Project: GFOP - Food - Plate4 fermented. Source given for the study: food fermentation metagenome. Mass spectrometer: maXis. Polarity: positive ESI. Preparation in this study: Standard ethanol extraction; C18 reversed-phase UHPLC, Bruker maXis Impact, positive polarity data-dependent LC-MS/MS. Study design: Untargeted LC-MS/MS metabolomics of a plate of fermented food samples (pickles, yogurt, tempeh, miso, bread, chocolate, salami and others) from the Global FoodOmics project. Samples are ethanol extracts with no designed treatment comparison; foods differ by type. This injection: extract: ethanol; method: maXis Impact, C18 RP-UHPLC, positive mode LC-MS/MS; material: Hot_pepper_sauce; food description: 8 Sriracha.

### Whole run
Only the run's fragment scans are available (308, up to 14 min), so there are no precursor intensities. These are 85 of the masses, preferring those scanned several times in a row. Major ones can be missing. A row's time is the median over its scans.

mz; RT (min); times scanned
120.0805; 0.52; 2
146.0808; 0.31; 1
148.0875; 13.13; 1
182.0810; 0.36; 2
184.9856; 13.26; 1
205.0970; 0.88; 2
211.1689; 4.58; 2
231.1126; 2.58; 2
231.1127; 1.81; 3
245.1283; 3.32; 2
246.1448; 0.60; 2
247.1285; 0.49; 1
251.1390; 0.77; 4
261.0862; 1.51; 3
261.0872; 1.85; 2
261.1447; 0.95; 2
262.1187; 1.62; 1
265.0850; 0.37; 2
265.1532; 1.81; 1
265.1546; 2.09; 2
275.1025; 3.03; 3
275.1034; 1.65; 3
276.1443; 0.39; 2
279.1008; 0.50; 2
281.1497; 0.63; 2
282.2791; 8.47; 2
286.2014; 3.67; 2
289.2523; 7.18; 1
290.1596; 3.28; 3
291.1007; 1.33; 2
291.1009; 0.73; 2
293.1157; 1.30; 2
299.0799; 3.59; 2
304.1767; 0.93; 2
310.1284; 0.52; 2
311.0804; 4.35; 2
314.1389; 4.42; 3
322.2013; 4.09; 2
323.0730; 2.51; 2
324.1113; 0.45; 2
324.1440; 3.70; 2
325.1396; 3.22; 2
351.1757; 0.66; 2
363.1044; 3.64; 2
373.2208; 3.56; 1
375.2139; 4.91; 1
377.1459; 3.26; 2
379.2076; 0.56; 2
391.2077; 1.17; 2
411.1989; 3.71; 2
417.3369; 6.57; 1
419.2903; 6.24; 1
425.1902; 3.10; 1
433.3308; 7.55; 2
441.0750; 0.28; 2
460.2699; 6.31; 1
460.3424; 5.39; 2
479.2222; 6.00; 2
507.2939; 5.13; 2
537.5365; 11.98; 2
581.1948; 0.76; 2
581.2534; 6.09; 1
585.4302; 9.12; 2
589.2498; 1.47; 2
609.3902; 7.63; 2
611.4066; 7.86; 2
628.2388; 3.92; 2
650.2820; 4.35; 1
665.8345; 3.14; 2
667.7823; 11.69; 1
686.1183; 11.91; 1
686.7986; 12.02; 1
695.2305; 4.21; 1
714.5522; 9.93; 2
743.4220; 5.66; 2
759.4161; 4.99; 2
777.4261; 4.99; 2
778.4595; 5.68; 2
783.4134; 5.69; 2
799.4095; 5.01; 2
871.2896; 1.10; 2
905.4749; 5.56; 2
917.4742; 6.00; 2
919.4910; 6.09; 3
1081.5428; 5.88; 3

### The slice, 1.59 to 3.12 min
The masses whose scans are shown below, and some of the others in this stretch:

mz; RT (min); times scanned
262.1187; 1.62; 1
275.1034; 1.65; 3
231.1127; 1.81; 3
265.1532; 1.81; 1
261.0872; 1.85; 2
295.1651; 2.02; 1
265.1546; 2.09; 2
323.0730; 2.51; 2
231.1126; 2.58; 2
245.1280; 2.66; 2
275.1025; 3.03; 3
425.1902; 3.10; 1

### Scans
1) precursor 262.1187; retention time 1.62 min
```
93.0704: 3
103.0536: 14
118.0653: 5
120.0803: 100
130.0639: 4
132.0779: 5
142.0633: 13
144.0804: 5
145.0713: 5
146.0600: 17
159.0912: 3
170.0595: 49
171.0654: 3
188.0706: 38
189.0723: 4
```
Likely formula C13H15N3O3 ([M+H]+, ion C13H16N3O3+). (p = 0.84). Likely class: Carboxylic acids and derivatives.
Ranked candidates for C13H15N3O3 [M+H]+: Glycyl-tryptophan, NCC(=O)NC(Cc1c[nH]c2ccccc12)C(=O)O (0.49) | none of these (0.51)
Peak formulas, by exact mass: 103.0536: C8H7+ | 118.0653: C8H8N+ | 120.0803: C8H10N+ | 144.0804: C10H10N+ | 146.0600: C9H8NO+ | 170.0595: C11H8NO+ (loss of C2H8N2O2) | 188.0706: C11H10NO2+ (loss of C2H6N2O)

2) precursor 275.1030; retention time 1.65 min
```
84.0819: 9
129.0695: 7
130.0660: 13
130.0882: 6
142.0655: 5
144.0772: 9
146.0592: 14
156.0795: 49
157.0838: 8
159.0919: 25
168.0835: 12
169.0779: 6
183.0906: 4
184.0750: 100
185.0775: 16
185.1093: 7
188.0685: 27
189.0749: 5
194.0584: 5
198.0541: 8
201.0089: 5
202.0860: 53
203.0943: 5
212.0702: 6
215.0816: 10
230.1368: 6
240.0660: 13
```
Precursor loses H2O + NH3 to 240.0660, C2H4O2 to 215.0816, C5H7NO3 to 146.0592. Fragments with one fitting formula: 159.0919 C10H11N2+, 142.0655 C10H8N+, 129.0695 C10H9+. Possible markers: 159.0919 (tryptophan immonium). No confident formula. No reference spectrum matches.

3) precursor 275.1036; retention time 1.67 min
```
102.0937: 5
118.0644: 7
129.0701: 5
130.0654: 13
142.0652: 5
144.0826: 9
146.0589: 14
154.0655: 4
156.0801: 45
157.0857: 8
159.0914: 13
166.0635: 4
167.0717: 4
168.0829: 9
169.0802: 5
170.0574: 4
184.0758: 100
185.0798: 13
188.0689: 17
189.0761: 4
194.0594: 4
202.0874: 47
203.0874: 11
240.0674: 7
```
Fragments with one fitting formula: 159.0914 C10H11N2+, 156.0801 C11H10N+, 130.0654 C9H8N+, 118.0644 C8H8N+. No confident formula. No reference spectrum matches.

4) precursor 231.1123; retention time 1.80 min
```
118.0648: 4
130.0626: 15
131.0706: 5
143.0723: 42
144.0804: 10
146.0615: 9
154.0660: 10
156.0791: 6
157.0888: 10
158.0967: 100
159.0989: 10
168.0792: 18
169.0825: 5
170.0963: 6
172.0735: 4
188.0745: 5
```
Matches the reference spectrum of Tetrahydroharman-3-carboxylic acid. Formula C13H14N2O2, ion [M+H]+, structure CC1NC(C(=O)O)Cc2c1[nH]c1ccccc21. (Alkaloids and derivatives > Harmala alkaloids).
Peak formulas, by exact mass: 118.0648: C8H8N+ | 143.0723: C10H9N+• | 144.0804: C10H10N+ (loss of C3H5NO2) | 157.0888: C11H11N+• | 158.0967: C11H12N+ (loss of C2H3NO2) | 170.0963: C12H12N+ (loss of CH3NO2)

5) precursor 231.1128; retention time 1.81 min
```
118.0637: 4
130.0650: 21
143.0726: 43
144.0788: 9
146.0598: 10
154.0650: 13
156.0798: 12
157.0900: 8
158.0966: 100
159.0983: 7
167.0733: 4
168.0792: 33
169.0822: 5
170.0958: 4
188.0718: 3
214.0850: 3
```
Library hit: Tetrahydroharman-3-carboxylic acid; C13H14N2O2; [M+H]+; CC1NC(C(=O)O)Cc2c1[nH]c1ccccc21. Regioisomers cannot be ruled out by MS2. Class: Harmala alkaloids.
Peak formulas, by exact mass: 130.0650: C9H8N+ indolylmethyl (quinolinium) | 143.0726: C10H9N+• | 146.0598: C9H8NO+ (loss of C4H7NO) | 154.0650: C11H8N+ (loss of C2H7NO2) | 156.0798: C11H10N+ (loss of C2H5NO2) | 158.0966: C11H12N+ (loss of C2H3NO2) | 170.0958: C12H12N+ (loss of CH3NO2) | 214.0850: C13H12NO2+ (loss of NH3)

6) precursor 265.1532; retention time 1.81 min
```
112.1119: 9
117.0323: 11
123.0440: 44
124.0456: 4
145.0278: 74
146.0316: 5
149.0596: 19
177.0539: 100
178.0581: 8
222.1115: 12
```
C14H20N2O3, seen as [M+H]+; assigned to Feruloylputrescine, COc1cc(C=CC(=O)NCCCCN)ccc1O. (p = 0.93). Likely class: Cinnamic acids and derivatives.
Ranked candidates for C14H20N2O3 [M+H]+: Feruloylputrescine, COc1cc(C=CC(=O)NCCCCN)ccc1O (0.93) | none of these (0.07)
Peak formulas, by exact mass: 112.1119: C7H14N+ | 123.0440: C7H7O2+ (piece *c1ccc(O)c(OC)c1) | 145.0278: C9H5O2+ | 149.0596: C9H9O2+ (piece *C=Cc1ccc(O)c(OC)c1) | 177.0539: C10H9O3+ feruloyl acylium | 222.1115: C12H16NO3+ (loss of C2H5N)

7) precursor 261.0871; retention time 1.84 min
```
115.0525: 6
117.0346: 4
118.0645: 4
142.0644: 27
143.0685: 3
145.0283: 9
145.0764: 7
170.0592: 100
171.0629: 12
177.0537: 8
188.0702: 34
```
Tentatively O=C(O)C1Cc2c([nH]c3ccccc23)C(C(=O)O)N1 (C13H12N2O4, [M+H]+). (p = 0.59).
Ranked candidates for C13H12N2O4 [M+H]+: O=C(O)C1Cc2c([nH]c3ccccc23)C(C(=O)O)N1 (0.59) | none of these (0.41)
Peak formulas, by exact mass: 118.0645: C8H8N+ | 142.0644: C10H8N+ | 145.0283: C9H5O2+ | 145.0764: C9H9N2+ | 170.0592: C11H8NO+ (loss of C2H5NO3) | 177.0537: C10H9O3+ (loss of C3H4N2O) | 188.0702: C11H10NO2+ (loss of C2H3NO2)

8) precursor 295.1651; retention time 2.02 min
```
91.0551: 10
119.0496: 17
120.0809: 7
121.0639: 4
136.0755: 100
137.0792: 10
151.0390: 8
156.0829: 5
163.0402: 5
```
Putatively H-Tyr-Leu-OH (C15H22N2O4, [M+H]+): CC(C)CC(NC(=O)C(N)Cc1ccc(O)cc1)C(=O)O The spectrum does not separate it from H-Tyr-Ile-OH (CCC(C)C(NC(=O)C(N)Cc1ccc(O)cc1)C(=O)O). Compound class: Carboxylic acids and derivatives.
Peak formulas, by exact mass: 119.0496: C8H7O+ | 121.0639: C8H9O+ | 136.0755: C8H10NO+

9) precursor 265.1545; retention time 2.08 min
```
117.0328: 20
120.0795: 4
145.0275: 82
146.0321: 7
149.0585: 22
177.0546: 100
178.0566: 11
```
Neutral formula C14H20N2O3 ([M+H]+); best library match Feruloylputrescine, SMILES Oc1ccc(C=CC(=O)NCCCCN)cc1OC. Belongs to Phenylpropanoids and polyketides / Cinnamic acids and derivatives.
Peak formulas, by exact mass: 117.0328: C8H5O+ | 145.0275: C9H5O2+ | 149.0585: C9H9O2+ (piece *C=Cc1ccc(O)c(OC)c1) | 177.0546: C10H9O3+ feruloyl acylium

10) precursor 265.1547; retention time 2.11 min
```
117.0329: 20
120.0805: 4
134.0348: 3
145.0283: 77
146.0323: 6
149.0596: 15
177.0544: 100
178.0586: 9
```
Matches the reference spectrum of Feruloylputrescine. Formula C14H20N2O3, ion [M+H]+, structure COc1cc(C=CC(=O)NCCCCN)ccc1O. A positional isomer or stereoisomer could give the same spectrum. Belongs to Phenylpropanoids and polyketides > Cinnamic acids and derivatives.
Peak formulas, by exact mass: 117.0329: C8H5O+ | 145.0283: C9H5O2+ | 149.0596: C9H9O2+ (piece *C=Cc1ccc(O)c(OC)c1) | 177.0544: C10H9O3+ feruloyl acylium

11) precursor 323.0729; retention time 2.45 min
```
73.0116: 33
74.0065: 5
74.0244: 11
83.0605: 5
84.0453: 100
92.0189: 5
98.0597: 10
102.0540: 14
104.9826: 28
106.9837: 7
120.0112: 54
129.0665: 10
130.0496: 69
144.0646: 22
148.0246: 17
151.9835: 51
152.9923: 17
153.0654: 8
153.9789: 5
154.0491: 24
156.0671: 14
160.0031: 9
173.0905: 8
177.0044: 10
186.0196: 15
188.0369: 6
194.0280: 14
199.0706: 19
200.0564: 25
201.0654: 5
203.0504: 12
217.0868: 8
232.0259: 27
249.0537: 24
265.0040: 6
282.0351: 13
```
Composition C11H19N2O5S2+; not identified further. (p = 0.99). Likely class: Carboxylic acids and derivatives.
Peak formulas, by exact mass: 74.0065: C2H4NS+ | 74.0244: C2H4NO2+ | 83.0605: C4H7N2+ | 98.0597: C5H8NO+ | 102.0540: C4H8NO2+ | 120.0112: C3H6NO2S+ | 129.0665: C5H9N2O2+ | 130.0496: C5H8NO3+ | 144.0646: C6H10NO3+ | 151.9835: C3H6NO2S2+ | 153.0654: C7H9N2O2+ | 154.0491: C7H8NO3+ | 156.0671: C10H8N2+• | 177.0044: C6H9O2S2+ | 188.0369: C7H10NO3S+ | 199.0706: C8H11N2O4+ | 200.0564: C9H14NS2+ | 201.0654: C11H9N2O2+ | 249.0537: C8H13N2O5S+ (loss of C3H6S)

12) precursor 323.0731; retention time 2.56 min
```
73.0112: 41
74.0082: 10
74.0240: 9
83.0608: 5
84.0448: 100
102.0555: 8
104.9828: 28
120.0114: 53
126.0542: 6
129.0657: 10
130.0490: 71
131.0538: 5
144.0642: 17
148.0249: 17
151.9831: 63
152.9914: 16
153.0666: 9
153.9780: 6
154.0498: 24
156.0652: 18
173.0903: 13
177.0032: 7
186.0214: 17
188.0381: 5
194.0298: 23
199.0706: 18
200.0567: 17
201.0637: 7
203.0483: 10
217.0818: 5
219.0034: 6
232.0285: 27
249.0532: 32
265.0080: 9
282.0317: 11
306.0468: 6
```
Tentatively gamma-glutamyl-S-allylmercaptocysteine, C=CCSSCC(NC(=O)CCC(N)C(=O)O)C(=O)O (C11H18N2O5S2, [M+H]+). (p = 0.68). Likely class: Carboxylic acids and derivatives.
Ranked candidates for C11H18N2O5S2 [M+H]+: gamma-glutamyl-S-allylmercaptocysteine, C=CCSSCC(NC(=O)CCC(N)C(=O)O)C(=O)O (0.68) | none of these (0.32)
Peak formulas, by exact mass: 73.0112: C3H5S+ | 74.0240: C2H4NO2+ | 83.0608: C4H7N2+ | 84.0448: C4H6NO+ | 102.0555: C4H8NO2+ | 104.9828: C3H5S2+ | 120.0114: C3H6NO2S+ | 126.0542: C6H8NO2+ | 129.0657: C5H9N2O2+ | 130.0490: C5H8NO3+ | 148.0249: C5H10NS2+ | 151.9831: C3H6NO2S2+ | 153.0666: C7H9N2O2+ | 153.9780: C6H4NS2+ | 154.0498: C7H8NO3+ | 156.0652: C7H10NO3+ | 177.0032: C6H9O2S2+ | 186.0214: C7H8NO3S+ | 188.0381: C7H10NO3S+ | 194.0298: C6H12NO2S2+ | 199.0706: C8H11N2O4+ | 200.0567: C9H14NS2+ | 203.0483: C7H11N2O3S+ | 219.0034: C10H7N2S2+ | 249.0532: C8H13N2O5S+ (loss of C3H6S) | 306.0468: C11H16NO5S2+ (loss of NH3)

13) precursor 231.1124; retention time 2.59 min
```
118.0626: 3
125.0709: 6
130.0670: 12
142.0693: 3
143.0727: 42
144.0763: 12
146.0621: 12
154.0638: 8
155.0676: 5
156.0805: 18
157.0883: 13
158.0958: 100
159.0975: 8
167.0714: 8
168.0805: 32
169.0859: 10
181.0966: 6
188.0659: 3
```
[M+H]+, C13H14N2O2, CC1NC(C(=O)O)Cc2c1[nH]c1ccccc21, Tetrahydroharman-3-carboxylic acid [level 2] Regioisomers cannot be ruled out by MS2. (Alkaloids and derivatives > Harmala alkaloids).
Peak formulas, by exact mass: 143.0727: C10H9N+• | 156.0805: C11H10N+ (loss of C2H5NO2) | 157.0883: C11H11N+• | 158.0958: C11H12N+ (loss of C2H3NO2) | 168.0805: C12H10N+ (loss of CH5NO2)

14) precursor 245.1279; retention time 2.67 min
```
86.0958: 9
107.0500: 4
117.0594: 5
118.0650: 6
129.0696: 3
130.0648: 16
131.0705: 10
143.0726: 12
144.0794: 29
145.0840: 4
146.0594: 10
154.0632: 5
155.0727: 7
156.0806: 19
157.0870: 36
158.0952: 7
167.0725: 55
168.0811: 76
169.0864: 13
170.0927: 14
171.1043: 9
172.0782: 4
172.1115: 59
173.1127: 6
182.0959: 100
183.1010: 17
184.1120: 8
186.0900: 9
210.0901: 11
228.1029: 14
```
Likely formula C14H16N2O2 ([M+H]+, ion C14H17N2O2+). (p = 0.93).
Ranked candidates for C14H16N2O2 [M+H]+: CC1(C)NC(C(=O)O)Cc2c1[nH]c1ccccc21 (0.19) | CCC1NC(C(=O)O)Cc2c1[nH]c1ccccc21 (0.18) | none of these (0.63)
Peak formulas, by exact mass: 86.0958: C5H12N+ | 118.0650: C8H8N+ | 130.0648: C9H8N+ | 143.0726: C10H9N+• | 146.0594: C9H8NO+ (loss of C5H9NO) | 156.0806: C11H10N+ (loss of C3H7NO2) | 158.0952: C11H12N+ (loss of C3H5NO2) | 167.0725: C12H9N+• | 168.0811: C12H10N+ (loss of C2H7NO2) | 172.1115: C12H14N+ (loss of C2H3NO2) | 182.0959: C13H12N+ (loss of CH5NO2) | 184.1120: C13H14N+ (loss of CH3NO2) | 210.0901: C14H12NO+ (loss of H2O + NH3)

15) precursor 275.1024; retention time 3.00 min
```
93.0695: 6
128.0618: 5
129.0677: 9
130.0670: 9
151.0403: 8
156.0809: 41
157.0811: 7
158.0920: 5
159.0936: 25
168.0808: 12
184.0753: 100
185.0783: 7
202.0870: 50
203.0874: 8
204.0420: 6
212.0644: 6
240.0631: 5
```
Fragments with one fitting formula: 158.0920 C6H12N3O2+, 156.0809 C11H10N+, 93.0695 C7H9+. No confident formula. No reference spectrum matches.

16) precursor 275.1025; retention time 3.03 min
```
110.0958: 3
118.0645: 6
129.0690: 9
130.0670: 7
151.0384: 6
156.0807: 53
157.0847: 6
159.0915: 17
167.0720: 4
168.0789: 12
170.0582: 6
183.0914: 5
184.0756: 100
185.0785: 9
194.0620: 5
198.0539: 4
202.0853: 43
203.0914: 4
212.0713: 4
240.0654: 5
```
C14H15N2O4+ fits the precursor's mass; [M+H]+ of C14H14N2O4. Structure not assigned.
Peak formulas, by exact mass: 118.0645: C8H8N+ | 129.0690: C10H9+ | 151.0384: C8H7O3+ | 156.0807: C11H10N+ | 159.0915: C10H11N2+ | 183.0914: C12H11N2+ (loss of C2H4O4) | 184.0756: C12H10NO+ (loss of C2H5NO3) | 202.0853: C12H12NO2+ (loss of C2H3NO2) | 240.0654: C14H10NO3+ (loss of H2O + NH3)

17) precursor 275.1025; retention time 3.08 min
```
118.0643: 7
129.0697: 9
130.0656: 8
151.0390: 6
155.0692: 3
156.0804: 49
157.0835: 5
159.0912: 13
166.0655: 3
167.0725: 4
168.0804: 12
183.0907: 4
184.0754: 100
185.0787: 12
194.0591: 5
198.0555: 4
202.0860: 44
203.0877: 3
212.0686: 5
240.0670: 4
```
Formula C14H14N2O4 ([M+H]+), rings plus double bonds: 9. No structure assigned.
Peak formulas, by exact mass: 118.0643: C8H8N+ | 129.0697: C10H9+ | 130.0656: C9H8N+ | 151.0390: C8H7O3+ | 156.0804: C11H10N+ | 159.0912: C10H11N2+ | 168.0804: C12H10N+ | 183.0907: C12H11N2+ (loss of C2H4O4) | 184.0754: C12H10NO+ (loss of C2H5NO3) | 194.0591: C13H8NO+ | 202.0860: C12H12NO2+ (loss of C2H3NO2)

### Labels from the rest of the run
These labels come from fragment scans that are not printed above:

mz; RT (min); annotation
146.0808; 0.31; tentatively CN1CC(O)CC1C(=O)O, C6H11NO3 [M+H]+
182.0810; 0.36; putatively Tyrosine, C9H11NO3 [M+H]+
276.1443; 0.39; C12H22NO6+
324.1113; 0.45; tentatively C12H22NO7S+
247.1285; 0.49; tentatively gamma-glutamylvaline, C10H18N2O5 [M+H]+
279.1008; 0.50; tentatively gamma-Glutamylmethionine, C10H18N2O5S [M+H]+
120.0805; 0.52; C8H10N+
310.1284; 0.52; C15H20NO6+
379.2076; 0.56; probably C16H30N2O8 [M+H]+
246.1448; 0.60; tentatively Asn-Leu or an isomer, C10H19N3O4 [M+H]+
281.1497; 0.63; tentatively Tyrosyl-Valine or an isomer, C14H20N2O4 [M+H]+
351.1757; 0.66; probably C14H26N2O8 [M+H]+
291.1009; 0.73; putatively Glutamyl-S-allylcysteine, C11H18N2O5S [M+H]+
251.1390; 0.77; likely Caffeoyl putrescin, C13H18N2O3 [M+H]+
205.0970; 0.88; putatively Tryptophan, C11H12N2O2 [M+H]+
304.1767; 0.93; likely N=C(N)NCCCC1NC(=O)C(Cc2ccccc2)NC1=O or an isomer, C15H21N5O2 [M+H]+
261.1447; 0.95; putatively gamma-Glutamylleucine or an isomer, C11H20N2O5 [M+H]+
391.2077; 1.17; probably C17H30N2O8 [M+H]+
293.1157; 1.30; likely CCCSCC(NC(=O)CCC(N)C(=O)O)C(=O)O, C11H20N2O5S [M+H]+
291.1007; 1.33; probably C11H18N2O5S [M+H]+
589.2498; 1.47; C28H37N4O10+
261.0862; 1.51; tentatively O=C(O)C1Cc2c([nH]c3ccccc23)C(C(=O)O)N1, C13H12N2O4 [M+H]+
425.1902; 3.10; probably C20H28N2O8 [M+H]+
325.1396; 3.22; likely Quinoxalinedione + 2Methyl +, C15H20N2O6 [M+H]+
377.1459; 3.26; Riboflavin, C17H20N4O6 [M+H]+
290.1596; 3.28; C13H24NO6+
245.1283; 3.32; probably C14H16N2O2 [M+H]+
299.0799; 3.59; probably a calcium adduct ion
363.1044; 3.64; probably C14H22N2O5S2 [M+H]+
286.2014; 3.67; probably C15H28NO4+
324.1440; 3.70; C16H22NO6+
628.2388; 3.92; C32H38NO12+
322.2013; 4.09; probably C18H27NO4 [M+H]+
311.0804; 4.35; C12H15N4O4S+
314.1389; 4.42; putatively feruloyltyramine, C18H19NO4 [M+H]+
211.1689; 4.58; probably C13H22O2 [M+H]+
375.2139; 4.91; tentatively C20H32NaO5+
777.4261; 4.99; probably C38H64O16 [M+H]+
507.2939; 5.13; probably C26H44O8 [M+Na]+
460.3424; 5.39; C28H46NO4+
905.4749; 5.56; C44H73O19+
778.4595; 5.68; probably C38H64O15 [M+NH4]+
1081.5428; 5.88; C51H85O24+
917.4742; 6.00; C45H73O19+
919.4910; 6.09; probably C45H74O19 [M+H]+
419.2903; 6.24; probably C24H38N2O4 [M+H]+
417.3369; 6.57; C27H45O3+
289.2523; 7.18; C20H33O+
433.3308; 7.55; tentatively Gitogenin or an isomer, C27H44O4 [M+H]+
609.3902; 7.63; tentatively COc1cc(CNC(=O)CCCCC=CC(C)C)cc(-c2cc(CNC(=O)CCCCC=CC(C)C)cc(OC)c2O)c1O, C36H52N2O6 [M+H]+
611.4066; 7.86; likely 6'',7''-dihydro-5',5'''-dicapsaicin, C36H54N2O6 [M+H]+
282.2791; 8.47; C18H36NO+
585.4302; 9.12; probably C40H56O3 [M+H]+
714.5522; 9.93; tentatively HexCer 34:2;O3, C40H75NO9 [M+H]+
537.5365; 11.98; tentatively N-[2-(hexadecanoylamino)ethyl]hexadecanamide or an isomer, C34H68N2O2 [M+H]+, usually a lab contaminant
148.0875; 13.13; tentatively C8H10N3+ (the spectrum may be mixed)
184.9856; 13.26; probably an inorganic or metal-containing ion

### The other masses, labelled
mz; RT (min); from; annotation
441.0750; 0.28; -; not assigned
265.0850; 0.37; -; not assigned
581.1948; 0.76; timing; probably [2M+H]+ of the molecule that gives 291.1009 (putatively Glutamyl-S-allylcysteine)
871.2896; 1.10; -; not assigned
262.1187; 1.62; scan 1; probably C13H15N3O3 [M+H]+
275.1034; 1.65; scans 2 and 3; not assigned
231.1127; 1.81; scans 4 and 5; putatively Tetrahydroharman-3-carboxylic acid, C13H14N2O2 [M+H]+
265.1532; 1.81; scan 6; Feruloylputrescine, C14H20N2O3 [M+H]+
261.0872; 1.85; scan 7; tentatively O=C(O)C1Cc2c([nH]c3ccccc23)C(C(=O)O)N1, C13H12N2O4 [M+H]+
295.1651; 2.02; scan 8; putatively H-Tyr-Leu-OH or an isomer, C15H22N2O4 [M+H]+
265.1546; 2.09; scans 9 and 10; putatively Feruloylputrescine, C14H20N2O3 [M+H]+
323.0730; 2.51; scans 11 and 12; tentatively gamma-glutamyl-S-allylmercaptocysteine, C11H18N2O5S2 [M+H]+
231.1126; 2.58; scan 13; putatively Tetrahydroharman-3-carboxylic acid, C13H14N2O2 [M+H]+
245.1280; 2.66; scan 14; probably C14H16N2O2 [M+H]+
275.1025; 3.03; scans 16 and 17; probably C14H14N2O4 [M+H]+
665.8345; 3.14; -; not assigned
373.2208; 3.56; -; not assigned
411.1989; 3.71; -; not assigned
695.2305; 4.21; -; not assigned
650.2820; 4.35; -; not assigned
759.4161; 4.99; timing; probably [M+H-H2O]+ of the molecule that gives 777.4261 (C38H64O16)
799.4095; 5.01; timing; probably [M+Na]+ of the molecule that gives 777.4261 (C38H64O16)
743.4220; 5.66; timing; probably [M+H-H2O]+ of the molecule that gives 778.4595 (C38H64O15)
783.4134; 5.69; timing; probably [M+Na]+ of the molecule that gives 778.4595 (C38H64O15)
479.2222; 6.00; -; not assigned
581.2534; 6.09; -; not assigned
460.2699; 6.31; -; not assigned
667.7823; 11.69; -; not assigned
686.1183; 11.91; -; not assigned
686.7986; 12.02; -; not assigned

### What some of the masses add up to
- At 0.73 min, 2 masses probably come from one molecule, putatively Glutamyl-S-allylcysteine (C11H18N2O5S): 291.1009 [M+H]+ and 581.1948 [2M+H]+.
- At 4.99 min, 3 masses probably come from one molecule, C38H64O16: 777.4261 [M+H]+, 799.4095 [M+Na]+ and 759.4161 [M+H-H2O]+.
- At 5.68 min, 3 masses probably come from one molecule, C38H64O15: 778.4595 [M+NH4]+, 783.4134 [M+Na]+ and 743.4220 [M+H-H2O]+.